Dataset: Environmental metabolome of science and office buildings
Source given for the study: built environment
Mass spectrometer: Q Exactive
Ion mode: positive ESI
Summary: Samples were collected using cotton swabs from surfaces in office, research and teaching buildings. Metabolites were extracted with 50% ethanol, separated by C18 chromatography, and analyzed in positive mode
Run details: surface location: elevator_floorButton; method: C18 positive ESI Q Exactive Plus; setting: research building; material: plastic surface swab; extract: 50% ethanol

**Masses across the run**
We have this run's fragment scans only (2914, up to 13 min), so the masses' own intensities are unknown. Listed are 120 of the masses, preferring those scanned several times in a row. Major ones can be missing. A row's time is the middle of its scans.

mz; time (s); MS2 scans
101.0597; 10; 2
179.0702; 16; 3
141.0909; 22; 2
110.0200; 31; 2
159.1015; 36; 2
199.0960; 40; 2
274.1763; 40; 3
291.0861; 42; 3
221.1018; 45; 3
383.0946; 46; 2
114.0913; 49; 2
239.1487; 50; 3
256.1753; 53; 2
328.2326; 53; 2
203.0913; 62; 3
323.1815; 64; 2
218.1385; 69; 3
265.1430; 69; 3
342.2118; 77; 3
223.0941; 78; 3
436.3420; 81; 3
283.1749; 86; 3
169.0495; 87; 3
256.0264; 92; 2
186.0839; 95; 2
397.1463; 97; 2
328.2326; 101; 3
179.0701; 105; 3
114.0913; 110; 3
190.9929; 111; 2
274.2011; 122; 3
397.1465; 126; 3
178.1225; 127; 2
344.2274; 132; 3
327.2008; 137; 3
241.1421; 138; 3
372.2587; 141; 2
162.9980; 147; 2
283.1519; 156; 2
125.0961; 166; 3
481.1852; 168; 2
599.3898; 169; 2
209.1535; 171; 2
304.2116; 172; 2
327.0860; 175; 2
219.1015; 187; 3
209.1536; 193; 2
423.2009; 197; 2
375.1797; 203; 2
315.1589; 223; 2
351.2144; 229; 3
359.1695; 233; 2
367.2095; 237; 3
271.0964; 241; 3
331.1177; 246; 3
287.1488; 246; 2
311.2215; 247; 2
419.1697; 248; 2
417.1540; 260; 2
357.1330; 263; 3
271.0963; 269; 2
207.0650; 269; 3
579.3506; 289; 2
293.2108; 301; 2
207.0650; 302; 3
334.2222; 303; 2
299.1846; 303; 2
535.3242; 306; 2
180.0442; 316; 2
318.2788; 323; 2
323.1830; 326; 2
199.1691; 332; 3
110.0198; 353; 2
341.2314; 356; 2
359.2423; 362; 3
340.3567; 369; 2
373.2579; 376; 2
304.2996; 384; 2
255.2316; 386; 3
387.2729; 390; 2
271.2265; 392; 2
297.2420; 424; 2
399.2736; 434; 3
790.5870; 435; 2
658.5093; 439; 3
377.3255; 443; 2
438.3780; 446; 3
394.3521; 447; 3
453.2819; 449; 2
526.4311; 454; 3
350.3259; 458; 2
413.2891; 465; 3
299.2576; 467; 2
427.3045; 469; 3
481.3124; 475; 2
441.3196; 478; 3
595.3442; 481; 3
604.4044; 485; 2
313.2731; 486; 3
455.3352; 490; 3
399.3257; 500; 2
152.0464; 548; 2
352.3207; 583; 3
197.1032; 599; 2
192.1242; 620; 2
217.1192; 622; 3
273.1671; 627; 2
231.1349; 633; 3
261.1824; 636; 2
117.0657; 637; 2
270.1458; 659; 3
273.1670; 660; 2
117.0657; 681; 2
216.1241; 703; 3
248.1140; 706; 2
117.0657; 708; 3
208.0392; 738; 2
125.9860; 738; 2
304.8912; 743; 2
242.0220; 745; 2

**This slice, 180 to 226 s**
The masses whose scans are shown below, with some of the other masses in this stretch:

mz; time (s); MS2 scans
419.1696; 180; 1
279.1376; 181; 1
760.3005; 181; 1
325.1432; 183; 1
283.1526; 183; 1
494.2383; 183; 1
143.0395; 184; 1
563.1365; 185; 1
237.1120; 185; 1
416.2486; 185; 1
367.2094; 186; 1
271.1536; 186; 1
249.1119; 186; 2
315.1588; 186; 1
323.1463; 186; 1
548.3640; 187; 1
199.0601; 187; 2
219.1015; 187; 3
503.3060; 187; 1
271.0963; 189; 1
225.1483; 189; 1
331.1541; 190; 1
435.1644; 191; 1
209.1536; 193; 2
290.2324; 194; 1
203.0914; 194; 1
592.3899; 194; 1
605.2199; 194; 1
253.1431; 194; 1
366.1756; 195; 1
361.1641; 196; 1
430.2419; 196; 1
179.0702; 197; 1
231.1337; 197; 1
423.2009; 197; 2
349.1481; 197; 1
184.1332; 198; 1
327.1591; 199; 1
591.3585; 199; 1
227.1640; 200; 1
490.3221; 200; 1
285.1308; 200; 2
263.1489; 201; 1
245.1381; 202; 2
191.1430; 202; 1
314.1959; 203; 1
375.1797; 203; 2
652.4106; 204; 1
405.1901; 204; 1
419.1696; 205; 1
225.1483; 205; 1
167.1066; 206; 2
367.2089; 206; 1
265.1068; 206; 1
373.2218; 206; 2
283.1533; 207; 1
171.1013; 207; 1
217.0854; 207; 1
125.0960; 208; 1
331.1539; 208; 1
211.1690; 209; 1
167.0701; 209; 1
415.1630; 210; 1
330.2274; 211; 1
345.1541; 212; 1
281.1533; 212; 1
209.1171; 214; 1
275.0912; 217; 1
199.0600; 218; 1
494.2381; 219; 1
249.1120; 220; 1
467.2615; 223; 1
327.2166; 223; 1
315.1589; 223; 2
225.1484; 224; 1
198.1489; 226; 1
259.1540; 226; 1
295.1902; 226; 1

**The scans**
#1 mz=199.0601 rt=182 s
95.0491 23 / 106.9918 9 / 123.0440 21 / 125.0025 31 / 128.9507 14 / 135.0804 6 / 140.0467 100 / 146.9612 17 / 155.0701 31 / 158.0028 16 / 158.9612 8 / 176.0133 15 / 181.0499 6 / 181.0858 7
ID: C9H11O5+; most likely C9H10O5 as [M+H]+. No structure assigned. Confidence 1.00. Class: Benzene and substituted derivatives.
Peak formulas, by exact mass: 95.0491 = C6H7O+; 123.0440 = C7H7O2+; 140.0467 = C7H8O3+•; 155.0701 = C8H11O3+; 181.0499 = C9H9O4+

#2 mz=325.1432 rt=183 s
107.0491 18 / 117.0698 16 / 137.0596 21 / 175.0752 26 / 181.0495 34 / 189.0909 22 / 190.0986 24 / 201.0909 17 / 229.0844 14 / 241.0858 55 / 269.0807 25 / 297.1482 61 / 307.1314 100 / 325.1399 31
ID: C20H21O4+; most likely C20H20O4 as [M+H]+. No structure assigned. Confidence 0.87.
Peak formulas, by exact mass: 107.0491 = C7H7O+; 117.0698 = C9H9+; 137.0596 = C8H9O2+; 175.0752 = C11H11O2+; 181.0495 = C9H9O4+; 189.0909 = C12H13O2+; 190.0986 = C12H14O2+•; 201.0909 = C13H13O2+; 241.0858 = C15H13O3+; 269.0807 = C16H13O4+; 297.1482 = C19H21O3+; 325.1399 = precursor

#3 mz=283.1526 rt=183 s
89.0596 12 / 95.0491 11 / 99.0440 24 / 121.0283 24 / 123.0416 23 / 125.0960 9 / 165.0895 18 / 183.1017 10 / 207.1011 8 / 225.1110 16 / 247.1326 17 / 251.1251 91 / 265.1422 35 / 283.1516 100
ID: Precursor loses H2O to 265.1422, 2 H2O to 247.1326. Low-mass fragments fit 125.0960 C8H13O+, 99.0440 C5H7O2+, 95.0491 C6H7O+, 89.0596 C4H9O2+.

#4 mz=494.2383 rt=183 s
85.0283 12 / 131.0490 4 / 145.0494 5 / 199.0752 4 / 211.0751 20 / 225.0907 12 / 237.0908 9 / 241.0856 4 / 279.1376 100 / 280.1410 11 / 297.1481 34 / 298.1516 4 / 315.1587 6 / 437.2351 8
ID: C25H36NO9+; most likely C25H32O9 as [M+NH4]+. No structure assigned. Some main peaks are unassigned, so the spectrum may be mixed.

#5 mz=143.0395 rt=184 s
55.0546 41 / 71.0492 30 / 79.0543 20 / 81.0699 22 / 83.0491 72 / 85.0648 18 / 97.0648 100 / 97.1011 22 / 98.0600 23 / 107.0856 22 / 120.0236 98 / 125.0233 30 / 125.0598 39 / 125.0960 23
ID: Low-mass fragments fit 98.0600 C5H8NO+, 97.0648 C6H9O+, 83.0491 C5H7O+, 81.0699 C6H9+, 79.0543 C6H7+, 71.0492 C4H7O+.

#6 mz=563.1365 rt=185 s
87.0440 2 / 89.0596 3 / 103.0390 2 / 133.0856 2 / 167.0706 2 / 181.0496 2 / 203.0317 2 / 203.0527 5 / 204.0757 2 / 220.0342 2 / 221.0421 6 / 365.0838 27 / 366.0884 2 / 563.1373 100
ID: [M+Na]+ of C24H28O14; a weak lead is COc1cc(C(=O)OCC2OC(Oc3c(OC)cc(C(=O)O)cc3OC)C(O)C(O)C2O)cc(OC)c1O or something close to it. Confidence 0.52. Class: Tannins.
Peak formulas, by exact mass: 87.0440 = C4H7O2+; 89.0596 = C4H9O2+; 103.0390 = C4H7O3+; 133.0856 = C6H13O3+; 167.0706 = C9H11O3+; 181.0496 = C9H9O4+; 203.0317 = C9H8NaO4+; 203.0527 = C6H12NaO6+; 221.0421 = C9H10NaO5+; 365.0838 = C15H18NaO9+; 563.1373 = precursor

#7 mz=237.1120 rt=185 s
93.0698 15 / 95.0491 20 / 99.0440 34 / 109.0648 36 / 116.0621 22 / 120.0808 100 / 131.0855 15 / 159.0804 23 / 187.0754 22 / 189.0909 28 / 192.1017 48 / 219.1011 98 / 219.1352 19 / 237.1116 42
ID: Precursor loses H2O to 219.1011. Low-mass fragments fit 131.0855 C10H11+, 120.0808 C8H10N+, 109.0648 C7H9O+, 99.0440 C5H7O2+, 95.0491 C6H7O+, 93.0698 C7H9+. Possible markers: 120.0808 (phenylalanine immonium).

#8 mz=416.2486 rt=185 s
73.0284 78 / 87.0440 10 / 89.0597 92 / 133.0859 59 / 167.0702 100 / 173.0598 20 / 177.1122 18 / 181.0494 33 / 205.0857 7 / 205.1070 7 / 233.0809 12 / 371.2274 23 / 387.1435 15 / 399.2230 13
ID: C17H38NO10+; most likely C17H34O10 as [M+NH4]+. No structure assigned. Confidence 0.75.
Peak formulas, by exact mass: 73.0284 = C3H5O2+; 87.0440 = C4H7O2+; 89.0597 = C4H9O2+; 133.0859 = C6H13O3+; 167.0702 = C9H11O3+; 173.0598 = C11H9O2+; 177.1122 = C8H17O4+; 181.0494 = C9H9O4+; 205.0857 = C12H13O3+; 205.1070 = C9H17O5+; 371.2274 = C16H35O9+; 399.2230 = C17H35O10+
Possible structures for C17H34O10 [M+NH4]+ (probability): O=C(O)CCOCCOCCOCCOCCOCCOCCOCCO: 0.17; O=COCCOCCOCCOCCOCCOCCOCCOCCO (in silico): 0.08; something else: 0.75

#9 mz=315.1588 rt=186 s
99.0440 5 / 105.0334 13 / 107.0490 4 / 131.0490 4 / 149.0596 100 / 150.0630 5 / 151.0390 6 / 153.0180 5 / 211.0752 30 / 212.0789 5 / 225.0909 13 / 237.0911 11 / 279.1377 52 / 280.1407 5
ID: Composition C19H23O4+; not identified further. Confidence 0.97.
Peak formulas, by exact mass: 99.0440 = C5H7O2+; 105.0334 = C7H5O+; 107.0490 = C7H7O+; 131.0490 = C9H7O+; 149.0596 = C9H9O2+; 151.0390 = C8H7O3+; 153.0180 = C7H5O4+; 211.0752 = C14H11O2+; 225.0909 = C15H13O2+; 237.0911 = C16H13O2+; 279.1377 = C19H19O2+

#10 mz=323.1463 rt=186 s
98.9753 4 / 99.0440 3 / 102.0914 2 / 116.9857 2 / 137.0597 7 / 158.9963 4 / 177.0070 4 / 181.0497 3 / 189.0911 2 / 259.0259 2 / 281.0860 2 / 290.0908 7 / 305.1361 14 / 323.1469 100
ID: C15H24NaO6+; most likely C15H24O6 as [M+Na]+. No structure assigned. Confidence 0.92.
Peak formulas, by exact mass: 99.0440 = C5H7O2+; 137.0597 = C8H9O2+; 181.0497 = C9H9O4+; 189.0911 = C12H13O2+; 305.1361 = C15H22NaO5+; 323.1469 = precursor

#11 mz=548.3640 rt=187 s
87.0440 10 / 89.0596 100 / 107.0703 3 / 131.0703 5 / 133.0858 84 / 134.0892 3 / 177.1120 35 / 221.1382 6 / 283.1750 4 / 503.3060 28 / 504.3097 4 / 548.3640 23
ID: C24H54NO12+; most likely C24H50O12 as [M+NH4]+. No structure assigned. Confidence 0.94. Class: Organooxygen compounds.
Peak formulas, by exact mass: 87.0440 = C4H7O2+; 89.0596 = C4H9O2+; 131.0703 = C6H11O3+; 133.0858 = C6H13O3+; 177.1120 = C8H17O4+; 221.1382 = C10H21O5+; 503.3060 = C22H47O12+; 548.3640 = precursor
Possible structures for C24H50O12 [M+NH4]+ (probability): CCOCCOCCOCCOCCOCCOCCOCCOCCOCCOCCOCCO (in silico): 0.13; something else: 0.87

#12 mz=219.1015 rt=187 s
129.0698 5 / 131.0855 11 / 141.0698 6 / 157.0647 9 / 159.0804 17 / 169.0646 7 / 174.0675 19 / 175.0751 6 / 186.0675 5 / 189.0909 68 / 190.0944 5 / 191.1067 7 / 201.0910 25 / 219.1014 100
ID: Composition C13H15O3+; not identified further. Confidence 1.00.
Peak formulas, by exact mass: 129.0698 = C10H9+; 131.0855 = C10H11+; 141.0698 = C11H9+; 157.0647 = C11H9O+; 159.0804 = C11H11O+; 169.0646 = C12H9O+; 174.0675 = C11H10O2+•; 175.0751 = C11H11O2+; 189.0909 = C12H13O2+; 191.1067 = C12H15O2+; 201.0910 = C13H13O2+; 219.1014 = precursor

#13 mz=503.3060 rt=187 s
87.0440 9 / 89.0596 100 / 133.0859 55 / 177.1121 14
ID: undecaethylene glycol, C22H46O12, [M+H]+, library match (level 2). SMILES OCCOCCOCCOCCOCCOCCOCCOCCOCCOCCOCCO.
Peak formulas, by exact mass: 87.0440 = C4H7O2+; 89.0596 = C4H9O2+; 133.0859 = C6H13O3+; 177.1121 = C8H17O4+

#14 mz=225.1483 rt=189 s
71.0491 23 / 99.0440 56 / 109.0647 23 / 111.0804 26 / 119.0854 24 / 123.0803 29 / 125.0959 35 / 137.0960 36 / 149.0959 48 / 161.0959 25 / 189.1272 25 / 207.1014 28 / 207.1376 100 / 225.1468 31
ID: Composition C13H21O3+; not identified further. Confidence 1.00.
Peak formulas, by exact mass: 71.0491 = C4H7O+; 99.0440 = C5H7O2+; 109.0647 = C7H9O+; 111.0804 = C7H11O+; 119.0854 = C9H11+; 123.0803 = C8H11O+; 125.0959 = C8H13O+; 137.0960 = C9H13O+; 149.0959 = C10H13O+; 161.0959 = C11H13O+; 189.1272 = C13H17O+; 207.1376 = C13H19O2+; 225.1468 = precursor

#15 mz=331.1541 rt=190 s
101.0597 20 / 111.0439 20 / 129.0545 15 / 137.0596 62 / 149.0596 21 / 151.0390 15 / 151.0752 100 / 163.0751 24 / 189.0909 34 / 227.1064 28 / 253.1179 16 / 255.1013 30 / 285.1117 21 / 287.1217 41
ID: C19H23O5+; most likely C19H22O5 as [M+H]+. No structure assigned. Confidence 0.94.
Peak formulas, by exact mass: 101.0597 = C5H9O2+; 111.0439 = C6H7O2+; 129.0545 = C6H9O3+; 137.0596 = C8H9O2+; 149.0596 = C9H9O2+; 151.0390 = C8H7O3+; 151.0752 = C9H11O2+; 163.0751 = C10H11O2+; 189.0909 = C12H13O2+; 227.1064 = C15H15O2+; 255.1013 = C16H15O3+; 285.1117 = C17H17O4+

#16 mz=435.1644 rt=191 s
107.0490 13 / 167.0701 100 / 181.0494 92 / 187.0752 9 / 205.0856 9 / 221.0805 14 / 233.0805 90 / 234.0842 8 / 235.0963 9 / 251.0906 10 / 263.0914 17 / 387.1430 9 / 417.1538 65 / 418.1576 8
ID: C22H27O9+; most likely C22H26O9 as [M+H]+. No structure assigned. Confidence 1.00. Class: Furanoid lignans.
Peak formulas, by exact mass: 107.0490 = C7H7O+; 167.0701 = C9H11O3+; 181.0494 = C9H9O4+; 187.0752 = C12H11O2+; 205.0856 = C12H13O3+; 221.0805 = C12H13O4+; 233.0805 = C13H13O4+; 235.0963 = C13H15O4+; 251.0906 = C13H15O5+; 263.0914 = C14H15O5+; 387.1430 = C21H23O7+; 417.1538 = C22H25O8+
Possible structures for C22H26O9 [M+H]+ (probability): Ciwujiatone, COc1cc(C(=O)C2COC(c3cc(OC)c(O)c(OC)c3)C2CO)cc(OC)c1O: 0.45; COc1cc(C2OCC3C2COC3(O)c2cc(OC)c(O)c(OC)c2)cc(OC)c1O (in silico): 0.03; something else: 0.52

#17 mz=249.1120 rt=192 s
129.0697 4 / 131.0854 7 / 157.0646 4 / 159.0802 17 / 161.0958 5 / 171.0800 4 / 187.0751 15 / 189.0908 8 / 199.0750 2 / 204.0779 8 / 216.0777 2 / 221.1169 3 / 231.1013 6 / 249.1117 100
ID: Composition C14H17O4+; not identified further. Confidence 1.00.
Peak formulas, by exact mass: 129.0697 = C10H9+; 131.0854 = C10H11+; 157.0646 = C11H9O+; 159.0802 = C11H11O+; 161.0958 = C11H13O+; 171.0800 = C12H11O+; 187.0751 = C12H11O2+; 189.0908 = C12H13O2+; 199.0750 = C13H11O2+; 204.0779 = C12H12O3+•; 216.0777 = C13H12O3+•; 221.1169 = C13H17O3+; 231.1013 = C14H15O3+; 249.1117 = precursor

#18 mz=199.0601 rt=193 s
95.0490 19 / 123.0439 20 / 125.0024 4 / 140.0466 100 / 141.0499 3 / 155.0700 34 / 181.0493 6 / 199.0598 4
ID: Syringic acid, C9H10O5, [M+H]+, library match (level 2). SMILES COc1cc(C(=O)O)cc(OC)c1O.
Peak formulas, by exact mass: 95.0490 = C6H7O+; 123.0439 = C7H7O2+; 140.0466 = C7H8O3+•; 155.0700 = C8H11O3+; 181.0493 = C9H9O4+; 199.0598 = precursor

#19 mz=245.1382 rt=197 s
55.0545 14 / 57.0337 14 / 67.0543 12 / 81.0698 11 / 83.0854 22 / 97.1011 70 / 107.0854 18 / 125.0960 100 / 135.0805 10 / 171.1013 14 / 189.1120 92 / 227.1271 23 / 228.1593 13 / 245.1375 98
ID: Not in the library, but it fragments like Diethyl 2-methyl-3-oxosuccinate (CCOC(=O)C(=O)C(C)C(=O)OCC) offset by +42.0470 = +C3H6. 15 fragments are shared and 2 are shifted. So [M+H]+ of C12H20O5. The formula is firmer than the structure.
Peak formulas, by exact mass: 55.0545 = C4H7+; 57.0337 = C3H5O+; 67.0543 = C5H7+; 81.0698 = C6H9+; 83.0854 = C6H11+; 97.1011 = C7H13+; 107.0854 = C8H11+; 125.0960 = C8H13O+; 135.0805 = C9H11O+; 171.1013 = C9H15O3+; 189.1120 = C9H17O4+; 245.1375 = precursor

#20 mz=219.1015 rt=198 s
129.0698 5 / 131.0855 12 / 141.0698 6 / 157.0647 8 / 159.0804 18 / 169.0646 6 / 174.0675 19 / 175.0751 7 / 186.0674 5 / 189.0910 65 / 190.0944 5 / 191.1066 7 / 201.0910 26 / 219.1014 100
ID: Composition C13H15O3+; not identified further. Confidence 1.00.
Peak formulas, by exact mass: 129.0698 = C10H9+; 131.0855 = C10H11+; 141.0698 = C11H9+; 157.0647 = C11H9O+; 159.0804 = C11H11O+; 169.0646 = C12H9O+; 174.0675 = C11H10O2+•; 175.0751 = C11H11O2+; 189.0910 = C12H13O2+; 191.1066 = C12H15O2+; 201.0910 = C13H13O2+; 219.1014 = precursor

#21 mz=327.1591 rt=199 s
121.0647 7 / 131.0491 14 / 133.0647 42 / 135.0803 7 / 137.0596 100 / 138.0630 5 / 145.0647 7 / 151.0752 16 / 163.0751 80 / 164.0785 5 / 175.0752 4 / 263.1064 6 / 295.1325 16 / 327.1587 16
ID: Composition C20H23O4+; not identified further. Confidence 1.00.
Peak formulas, by exact mass: 121.0647 = C8H9O+; 131.0491 = C9H7O+; 133.0647 = C9H9O+; 135.0803 = C9H11O+; 137.0596 = C8H9O2+; 145.0647 = C10H9O+; 151.0752 = C9H11O2+; 163.0751 = C10H11O2+; 175.0752 = C11H11O2+; 263.1064 = C18H15O2+; 295.1325 = C19H19O3+; 327.1587 = precursor

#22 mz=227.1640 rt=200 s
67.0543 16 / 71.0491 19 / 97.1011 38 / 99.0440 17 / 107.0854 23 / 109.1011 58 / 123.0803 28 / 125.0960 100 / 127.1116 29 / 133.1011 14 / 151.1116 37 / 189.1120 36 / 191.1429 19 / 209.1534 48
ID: C13H23O3+; most likely C13H22O3 as [M+H]+. No structure assigned. Confidence 0.83.
Peak formulas, by exact mass: 67.0543 = C5H7+; 71.0491 = C4H7O+; 97.1011 = C7H13+; 99.0440 = C5H7O2+; 107.0854 = C8H11+; 109.1011 = C8H13+; 123.0803 = C8H11O+; 125.0960 = C8H13O+; 127.1116 = C8H15O+; 133.1011 = C10H13+; 151.1116 = C10H15O+; 191.1429 = C13H19O+; 209.1534 = C13H21O2+

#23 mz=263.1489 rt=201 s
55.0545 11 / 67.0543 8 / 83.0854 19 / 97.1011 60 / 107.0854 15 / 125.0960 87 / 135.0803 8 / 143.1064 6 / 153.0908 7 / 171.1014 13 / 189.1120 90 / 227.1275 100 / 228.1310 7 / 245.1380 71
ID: Level 3: C12H22O6 | [M+H]+ | MG 9:1;O2 or isomer. Compound class: monoacylglycerol.
Peak formulas, by exact mass: 55.0545 = C4H7+; 67.0543 = C5H7+; 83.0854 = C6H11+; 97.1011 = C7H13+; 107.0854 = C8H11+; 125.0960 = C8H13O+; 135.0803 = C9H11O+; 143.1064 = C8H15O2+; 153.0908 = C9H13O2+; 171.1014 = C9H15O3+; 189.1120 = C9H17O4+; 227.1275 = C12H19O4+; 245.1380 = C12H21O5+

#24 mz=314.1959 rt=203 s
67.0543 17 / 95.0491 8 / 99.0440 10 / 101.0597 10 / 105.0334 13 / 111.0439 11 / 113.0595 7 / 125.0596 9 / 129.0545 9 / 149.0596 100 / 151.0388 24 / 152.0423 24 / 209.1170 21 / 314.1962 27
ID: Ion formula probably C16H28NO5+. Confidence 0.58.
Peak formulas, by exact mass: 67.0543 = C5H7+; 95.0491 = C6H7O+; 99.0440 = C5H7O2+; 101.0597 = C5H9O2+; 105.0334 = C7H5O+; 111.0439 = C6H7O2+; 113.0595 = C6H9O2+; 125.0596 = C7H9O2+; 129.0545 = C6H9O3+; 149.0596 = C9H9O2+; 151.0388 = C8H7O3+; 209.1170 = C12H17O3+; 314.1962 = precursor
Possible structures for C16H24O5 [M+NH4]+ (probability): 2-[2-(2-propan-2-yloxyethoxy)ethoxy]ethyl benzoate, CC(C)OCCOCCOCCOC(=O)c1ccccc1: 0.08; 2-[2-(2-propoxyethoxy)ethoxy]ethyl benzoate, CCCOCCOCCOCCOC(=O)c1ccccc1 (in silico): 0.03; something else: 0.89

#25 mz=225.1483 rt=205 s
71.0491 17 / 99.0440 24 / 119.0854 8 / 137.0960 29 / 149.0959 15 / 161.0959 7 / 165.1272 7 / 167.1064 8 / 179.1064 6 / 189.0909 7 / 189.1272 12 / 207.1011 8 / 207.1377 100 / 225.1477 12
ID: C13H21O3+; most likely C13H20O3 as [M+H]+. No structure assigned. Confidence 0.92.
Peak formulas, by exact mass: 71.0491 = C4H7O+; 99.0440 = C5H7O2+; 119.0854 = C9H11+; 137.0960 = C9H13O+; 149.0959 = C10H13O+; 161.0959 = C11H13O+; 165.1272 = C11H17O+; 167.1064 = C10H15O2+; 179.1064 = C11H15O2+; 189.1272 = C13H17O+; 207.1377 = C13H19O2+; 225.1477 = precursor

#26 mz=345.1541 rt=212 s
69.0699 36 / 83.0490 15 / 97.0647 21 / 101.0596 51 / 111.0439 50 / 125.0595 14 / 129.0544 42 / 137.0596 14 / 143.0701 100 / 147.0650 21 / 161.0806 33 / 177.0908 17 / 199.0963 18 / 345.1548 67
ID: Ion formula probably C16H25O8+. Confidence 0.84.
Peak formulas, by exact mass: 69.0699 = C5H9+; 83.0490 = C5H7O+; 97.0647 = C6H9O+; 101.0596 = C5H9O2+; 111.0439 = C6H7O2+; 125.0595 = C7H9O2+; 129.0544 = C6H9O3+; 137.0596 = C8H9O2+; 143.0701 = C7H11O3+; 147.0650 = C6H11O4+; 161.0806 = C7H13O4+; 177.0908 = C11H13O2+; 199.0963 = C10H15O4+; 345.1548 = precursor

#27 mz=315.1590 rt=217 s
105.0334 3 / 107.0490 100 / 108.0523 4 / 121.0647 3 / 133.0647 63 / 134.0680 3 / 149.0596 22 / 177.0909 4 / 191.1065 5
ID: Tentative: Platyphyllonol (C19H22O4, [M+H]+), O=C(CCc1ccc(O)cc1)CC(O)CCc1ccc(O)cc1, or a close isomer.
Peak formulas, by exact mass: 107.0490 = C7H7O+; 121.0647 = C8H9O+; 133.0647 = C9H9O+

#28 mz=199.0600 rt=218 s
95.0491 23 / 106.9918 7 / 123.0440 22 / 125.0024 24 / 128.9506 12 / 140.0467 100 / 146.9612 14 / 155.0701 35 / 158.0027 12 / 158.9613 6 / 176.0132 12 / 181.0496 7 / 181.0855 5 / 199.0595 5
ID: C9H11O5+; most likely C9H10O5 as [M+H]+. No structure assigned. Confidence 1.00. Class: Benzene and substituted derivatives.
Peak formulas, by exact mass: 95.0491 = C6H7O+; 123.0440 = C7H7O2+; 140.0467 = C7H8O3+•; 155.0701 = C8H11O3+; 181.0496 = C9H9O4+; 199.0595 = precursor

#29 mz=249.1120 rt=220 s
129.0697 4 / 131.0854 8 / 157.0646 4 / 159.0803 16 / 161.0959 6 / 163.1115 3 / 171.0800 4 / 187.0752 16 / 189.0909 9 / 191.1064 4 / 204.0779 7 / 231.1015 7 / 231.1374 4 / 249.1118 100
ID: Composition C14H17O4+; not identified further. Confidence 1.00.
Peak formulas, by exact mass: 129.0697 = C10H9+; 131.0854 = C10H11+; 157.0646 = C11H9O+; 159.0803 = C11H11O+; 161.0959 = C11H13O+; 163.1115 = C11H15O+; 171.0800 = C12H11O+; 187.0752 = C12H11O2+; 189.0909 = C12H13O2+; 191.1064 = C12H15O2+; 204.0779 = C12H12O3+•; 231.1015 = C14H15O3+; 249.1118 = precursor

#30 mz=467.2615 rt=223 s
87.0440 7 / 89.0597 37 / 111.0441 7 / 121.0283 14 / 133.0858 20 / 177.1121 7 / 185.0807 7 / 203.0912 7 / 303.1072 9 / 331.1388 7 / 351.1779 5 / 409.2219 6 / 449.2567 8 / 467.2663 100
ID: Low-mass fragments fit 133.0858 C6H13O3+, 111.0441 C6H7O2+, 89.0597 C4H9O2+, 87.0440 C4H7O2+. Possible markers: 133.0858 (polyethylene glycol unit), 89.0597 (polyethylene glycol unit). Ranked ion formulas (unconfirmed): C23H40NaO8+, score 0.17.

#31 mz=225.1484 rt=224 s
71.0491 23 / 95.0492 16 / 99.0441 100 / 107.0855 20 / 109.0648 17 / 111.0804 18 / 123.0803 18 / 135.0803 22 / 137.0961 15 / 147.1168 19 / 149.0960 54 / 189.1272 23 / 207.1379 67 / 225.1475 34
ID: Composition C13H21O3+; not identified further. Confidence 1.00.
Peak formulas, by exact mass: 71.0491 = C4H7O+; 95.0492 = C6H7O+; 99.0441 = C5H7O2+; 107.0855 = C8H11+; 109.0648 = C7H9O+; 111.0804 = C7H11O+; 123.0803 = C8H11O+; 135.0803 = C9H11O+; 137.0961 = C9H13O+; 147.1168 = C11H15+; 149.0960 = C10H13O+; 189.1272 = C13H17O+; 207.1379 = C13H19O2+; 225.1475 = precursor

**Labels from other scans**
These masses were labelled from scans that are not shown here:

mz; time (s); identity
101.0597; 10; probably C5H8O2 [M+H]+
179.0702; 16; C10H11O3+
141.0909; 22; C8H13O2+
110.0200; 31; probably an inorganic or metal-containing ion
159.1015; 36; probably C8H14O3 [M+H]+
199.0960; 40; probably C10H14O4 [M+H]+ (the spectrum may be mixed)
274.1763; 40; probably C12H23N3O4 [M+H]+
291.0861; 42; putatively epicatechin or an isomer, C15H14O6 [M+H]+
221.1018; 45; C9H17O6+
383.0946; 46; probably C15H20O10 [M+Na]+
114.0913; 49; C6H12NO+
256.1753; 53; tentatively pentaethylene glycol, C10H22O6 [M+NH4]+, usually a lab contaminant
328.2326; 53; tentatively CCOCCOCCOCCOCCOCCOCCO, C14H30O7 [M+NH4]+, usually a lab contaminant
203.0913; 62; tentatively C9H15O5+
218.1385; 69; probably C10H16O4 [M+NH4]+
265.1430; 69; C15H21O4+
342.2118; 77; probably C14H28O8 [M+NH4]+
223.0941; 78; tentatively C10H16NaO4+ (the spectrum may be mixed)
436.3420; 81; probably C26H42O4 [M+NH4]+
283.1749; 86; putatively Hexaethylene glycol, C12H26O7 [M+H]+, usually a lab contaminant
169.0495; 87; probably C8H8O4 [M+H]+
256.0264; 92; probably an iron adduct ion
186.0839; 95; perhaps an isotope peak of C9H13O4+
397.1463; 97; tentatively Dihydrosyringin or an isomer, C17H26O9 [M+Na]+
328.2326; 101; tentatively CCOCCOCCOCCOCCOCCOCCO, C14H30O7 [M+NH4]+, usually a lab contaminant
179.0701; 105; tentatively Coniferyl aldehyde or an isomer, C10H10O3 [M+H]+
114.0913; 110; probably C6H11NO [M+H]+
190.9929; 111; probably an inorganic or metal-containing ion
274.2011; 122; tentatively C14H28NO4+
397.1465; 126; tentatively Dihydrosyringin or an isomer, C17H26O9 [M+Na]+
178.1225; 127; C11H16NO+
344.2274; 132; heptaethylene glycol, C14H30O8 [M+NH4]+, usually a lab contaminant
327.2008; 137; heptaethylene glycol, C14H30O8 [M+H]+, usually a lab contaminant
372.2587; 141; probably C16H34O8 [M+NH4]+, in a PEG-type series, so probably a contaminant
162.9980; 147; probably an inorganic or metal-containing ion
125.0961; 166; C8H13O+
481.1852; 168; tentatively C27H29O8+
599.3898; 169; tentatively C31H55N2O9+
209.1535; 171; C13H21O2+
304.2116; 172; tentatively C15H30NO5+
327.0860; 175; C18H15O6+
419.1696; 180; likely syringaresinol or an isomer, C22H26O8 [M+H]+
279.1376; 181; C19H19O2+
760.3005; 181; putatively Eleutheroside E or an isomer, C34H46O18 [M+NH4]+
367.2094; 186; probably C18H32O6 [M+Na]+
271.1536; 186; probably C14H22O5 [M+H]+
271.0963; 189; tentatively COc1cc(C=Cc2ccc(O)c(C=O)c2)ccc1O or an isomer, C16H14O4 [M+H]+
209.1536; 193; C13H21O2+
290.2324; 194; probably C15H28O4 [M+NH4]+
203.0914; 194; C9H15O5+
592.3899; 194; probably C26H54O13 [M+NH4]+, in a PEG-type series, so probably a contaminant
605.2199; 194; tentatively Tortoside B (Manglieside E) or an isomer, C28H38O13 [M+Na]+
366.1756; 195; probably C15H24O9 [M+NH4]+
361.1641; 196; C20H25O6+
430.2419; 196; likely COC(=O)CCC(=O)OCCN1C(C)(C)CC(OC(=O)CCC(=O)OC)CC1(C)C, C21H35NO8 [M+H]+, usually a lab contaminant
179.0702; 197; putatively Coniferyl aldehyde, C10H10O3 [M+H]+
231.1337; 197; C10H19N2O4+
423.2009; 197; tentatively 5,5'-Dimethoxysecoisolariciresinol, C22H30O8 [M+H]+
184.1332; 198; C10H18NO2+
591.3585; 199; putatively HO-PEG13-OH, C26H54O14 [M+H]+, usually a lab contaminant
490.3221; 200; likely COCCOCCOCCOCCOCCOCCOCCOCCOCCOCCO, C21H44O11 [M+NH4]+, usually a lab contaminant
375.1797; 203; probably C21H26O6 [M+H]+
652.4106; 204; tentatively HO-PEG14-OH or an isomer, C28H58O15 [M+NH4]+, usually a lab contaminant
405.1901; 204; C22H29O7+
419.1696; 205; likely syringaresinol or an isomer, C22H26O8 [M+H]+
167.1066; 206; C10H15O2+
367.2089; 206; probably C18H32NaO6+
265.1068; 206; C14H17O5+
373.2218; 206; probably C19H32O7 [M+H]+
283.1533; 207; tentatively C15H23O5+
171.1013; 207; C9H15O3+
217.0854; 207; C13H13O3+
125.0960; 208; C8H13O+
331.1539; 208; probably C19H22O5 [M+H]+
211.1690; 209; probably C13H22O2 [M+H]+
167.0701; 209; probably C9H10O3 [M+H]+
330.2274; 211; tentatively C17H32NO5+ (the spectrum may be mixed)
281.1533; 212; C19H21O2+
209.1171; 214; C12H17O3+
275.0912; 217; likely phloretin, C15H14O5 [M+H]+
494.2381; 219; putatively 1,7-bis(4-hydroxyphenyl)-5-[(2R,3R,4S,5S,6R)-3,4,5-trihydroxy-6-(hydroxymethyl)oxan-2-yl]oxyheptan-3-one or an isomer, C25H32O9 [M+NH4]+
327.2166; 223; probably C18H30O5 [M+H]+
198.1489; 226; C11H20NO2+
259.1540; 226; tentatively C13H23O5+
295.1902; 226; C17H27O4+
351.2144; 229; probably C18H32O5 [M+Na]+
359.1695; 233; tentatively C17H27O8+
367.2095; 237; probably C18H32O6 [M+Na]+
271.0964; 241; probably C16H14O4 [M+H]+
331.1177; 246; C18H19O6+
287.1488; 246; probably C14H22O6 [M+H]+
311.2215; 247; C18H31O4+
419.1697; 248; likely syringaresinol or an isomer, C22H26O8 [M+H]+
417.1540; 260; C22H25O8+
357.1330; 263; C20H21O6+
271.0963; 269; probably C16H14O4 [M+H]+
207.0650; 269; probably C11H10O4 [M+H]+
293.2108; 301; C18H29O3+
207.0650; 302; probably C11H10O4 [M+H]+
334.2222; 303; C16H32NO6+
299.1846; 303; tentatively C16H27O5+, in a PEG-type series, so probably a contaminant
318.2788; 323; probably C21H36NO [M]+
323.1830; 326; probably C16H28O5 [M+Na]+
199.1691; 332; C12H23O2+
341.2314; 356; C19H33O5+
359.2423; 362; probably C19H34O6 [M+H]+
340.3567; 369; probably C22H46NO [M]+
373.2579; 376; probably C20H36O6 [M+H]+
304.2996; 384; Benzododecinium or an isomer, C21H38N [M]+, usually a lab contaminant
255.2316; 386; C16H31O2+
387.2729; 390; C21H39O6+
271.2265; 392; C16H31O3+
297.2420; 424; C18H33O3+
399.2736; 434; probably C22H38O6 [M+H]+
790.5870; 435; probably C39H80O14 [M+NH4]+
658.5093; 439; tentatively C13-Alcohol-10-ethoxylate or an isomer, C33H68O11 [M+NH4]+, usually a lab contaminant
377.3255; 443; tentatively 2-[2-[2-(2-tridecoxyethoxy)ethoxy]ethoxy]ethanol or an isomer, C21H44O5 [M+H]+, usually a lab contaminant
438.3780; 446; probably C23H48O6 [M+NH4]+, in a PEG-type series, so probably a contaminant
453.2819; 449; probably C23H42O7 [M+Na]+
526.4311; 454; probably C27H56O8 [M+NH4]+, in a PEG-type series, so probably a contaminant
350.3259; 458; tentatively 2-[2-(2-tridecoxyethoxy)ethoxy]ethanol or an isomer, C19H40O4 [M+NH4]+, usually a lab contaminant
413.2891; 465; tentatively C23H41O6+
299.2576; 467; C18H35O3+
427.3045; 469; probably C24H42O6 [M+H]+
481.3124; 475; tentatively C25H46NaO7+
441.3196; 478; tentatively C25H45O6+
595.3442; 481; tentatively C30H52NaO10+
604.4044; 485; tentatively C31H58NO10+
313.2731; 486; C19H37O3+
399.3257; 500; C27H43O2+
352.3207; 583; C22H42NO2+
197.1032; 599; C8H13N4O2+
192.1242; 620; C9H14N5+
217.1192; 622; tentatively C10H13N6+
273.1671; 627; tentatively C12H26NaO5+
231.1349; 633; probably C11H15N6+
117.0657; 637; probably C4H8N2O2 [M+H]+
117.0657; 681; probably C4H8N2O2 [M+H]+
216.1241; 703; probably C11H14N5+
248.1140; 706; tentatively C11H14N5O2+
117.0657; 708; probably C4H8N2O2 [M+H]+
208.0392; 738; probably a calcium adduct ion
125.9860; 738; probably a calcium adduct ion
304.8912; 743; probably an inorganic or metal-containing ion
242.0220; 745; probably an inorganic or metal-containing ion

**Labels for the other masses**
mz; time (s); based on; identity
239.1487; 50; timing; probably [M+H]+ of the molecule that gives 256.1753 (tentatively pentaethylene glycol), usually a lab contaminant
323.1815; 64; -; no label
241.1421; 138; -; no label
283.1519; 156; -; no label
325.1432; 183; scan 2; probably C20H20O4 [M+H]+
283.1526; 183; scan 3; no label
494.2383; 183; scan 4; probably C25H32O9 [M+NH4]+ (the spectrum may be mixed)
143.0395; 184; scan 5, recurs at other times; no label (perhaps background, or a peak's tail)
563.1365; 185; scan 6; tentatively COc1cc(C(=O)OCC2OC(Oc3c(OC)cc(C(=O)O)cc3OC)C(O)C(O)C2O)cc(OC)c1O or an isomer, C24H28O14 [M+Na]+
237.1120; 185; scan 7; no label
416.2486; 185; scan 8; probably C17H34O10 [M+NH4]+
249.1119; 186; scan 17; C14H17O4+
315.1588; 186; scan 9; C19H23O4+
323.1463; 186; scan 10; probably C15H24O6 [M+Na]+
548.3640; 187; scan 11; probably C24H50O12 [M+NH4]+, in a PEG-type series, so probably a contaminant
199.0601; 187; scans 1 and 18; putatively Syringic acid, C9H10O5 [M+H]+
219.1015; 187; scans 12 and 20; C13H15O3+
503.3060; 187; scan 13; putatively undecaethylene glycol, C22H46O12 [M+H]+, usually a lab contaminant
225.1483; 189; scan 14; C13H21O3+
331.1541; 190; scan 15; probably C19H22O5 [M+H]+
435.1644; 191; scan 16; probably C22H26O9 [M+H]+
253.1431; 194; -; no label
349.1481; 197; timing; probably [M+H]+ of the molecule that gives 366.1756 (C15H24O9)
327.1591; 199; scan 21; C20H23O4+
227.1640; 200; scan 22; probably C13H22O3 [M+H]+
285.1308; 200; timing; probably [M+Na]+ of the molecule that gives 263.1489 (tentatively MG 9:1;O2 or an isomer)
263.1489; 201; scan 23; tentatively MG 9:1;O2 or an isomer, C12H22O6 [M+H]+
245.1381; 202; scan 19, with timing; probably [M+H-H2O]+ of the molecule that gives 263.1489 (tentatively MG 9:1;O2 or an isomer)
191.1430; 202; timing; probably [M+H-2H2O]+ of the molecule that gives 227.1640 (C13H22O3)
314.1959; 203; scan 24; tentatively C16H28NO5+
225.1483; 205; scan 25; probably C13H20O3 [M+H]+
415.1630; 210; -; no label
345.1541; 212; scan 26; tentatively C16H25O8+
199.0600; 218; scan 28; probably C9H10O5 [M+H]+
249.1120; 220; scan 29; C14H17O4+
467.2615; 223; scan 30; no label
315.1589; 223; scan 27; tentatively Platyphyllonol or an isomer, C19H22O4 [M+H]+
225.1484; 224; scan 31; C13H21O3+
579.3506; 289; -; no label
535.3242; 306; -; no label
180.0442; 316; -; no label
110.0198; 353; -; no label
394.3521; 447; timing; probably [M+NH4]+ of the molecule that gives 377.3255 (C21H44O5), usually a lab contaminant
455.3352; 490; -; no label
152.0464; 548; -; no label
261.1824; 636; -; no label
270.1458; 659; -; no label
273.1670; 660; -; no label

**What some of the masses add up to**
- At 53 s, 2 masses probably come from one molecule, tentatively pentaethylene glycol (C10H22O6), usually a lab contaminant: 256.1753 [M+NH4]+ and 239.1487 [M+H]+.
- At 195 s, 2 masses probably come from one molecule, C15H24O9: 366.1756 [M+NH4]+ and 349.1481 [M+H]+.
- At 200 s, 2 masses probably come from one molecule, C13H22O3: 227.1640 [M+H]+ and 191.1430 [M+H-2H2O]+.
- At 201 s, 3 masses probably come from one molecule, tentatively MG 9:1;O2 or an isomer (C12H22O6): 263.1489 [M+H]+, 285.1308 [M+Na]+ and 245.1381 [M+H-H2O]+.
- At 443 s, 2 masses probably come from one molecule, tentatively 2-[2-[2-(2-tridecoxyethoxy)ethoxy]ethoxy]ethanol or an isomer (C21H44O5), usually a lab contaminant: 377.3255 [M+H]+ and 394.3521 [M+NH4]+.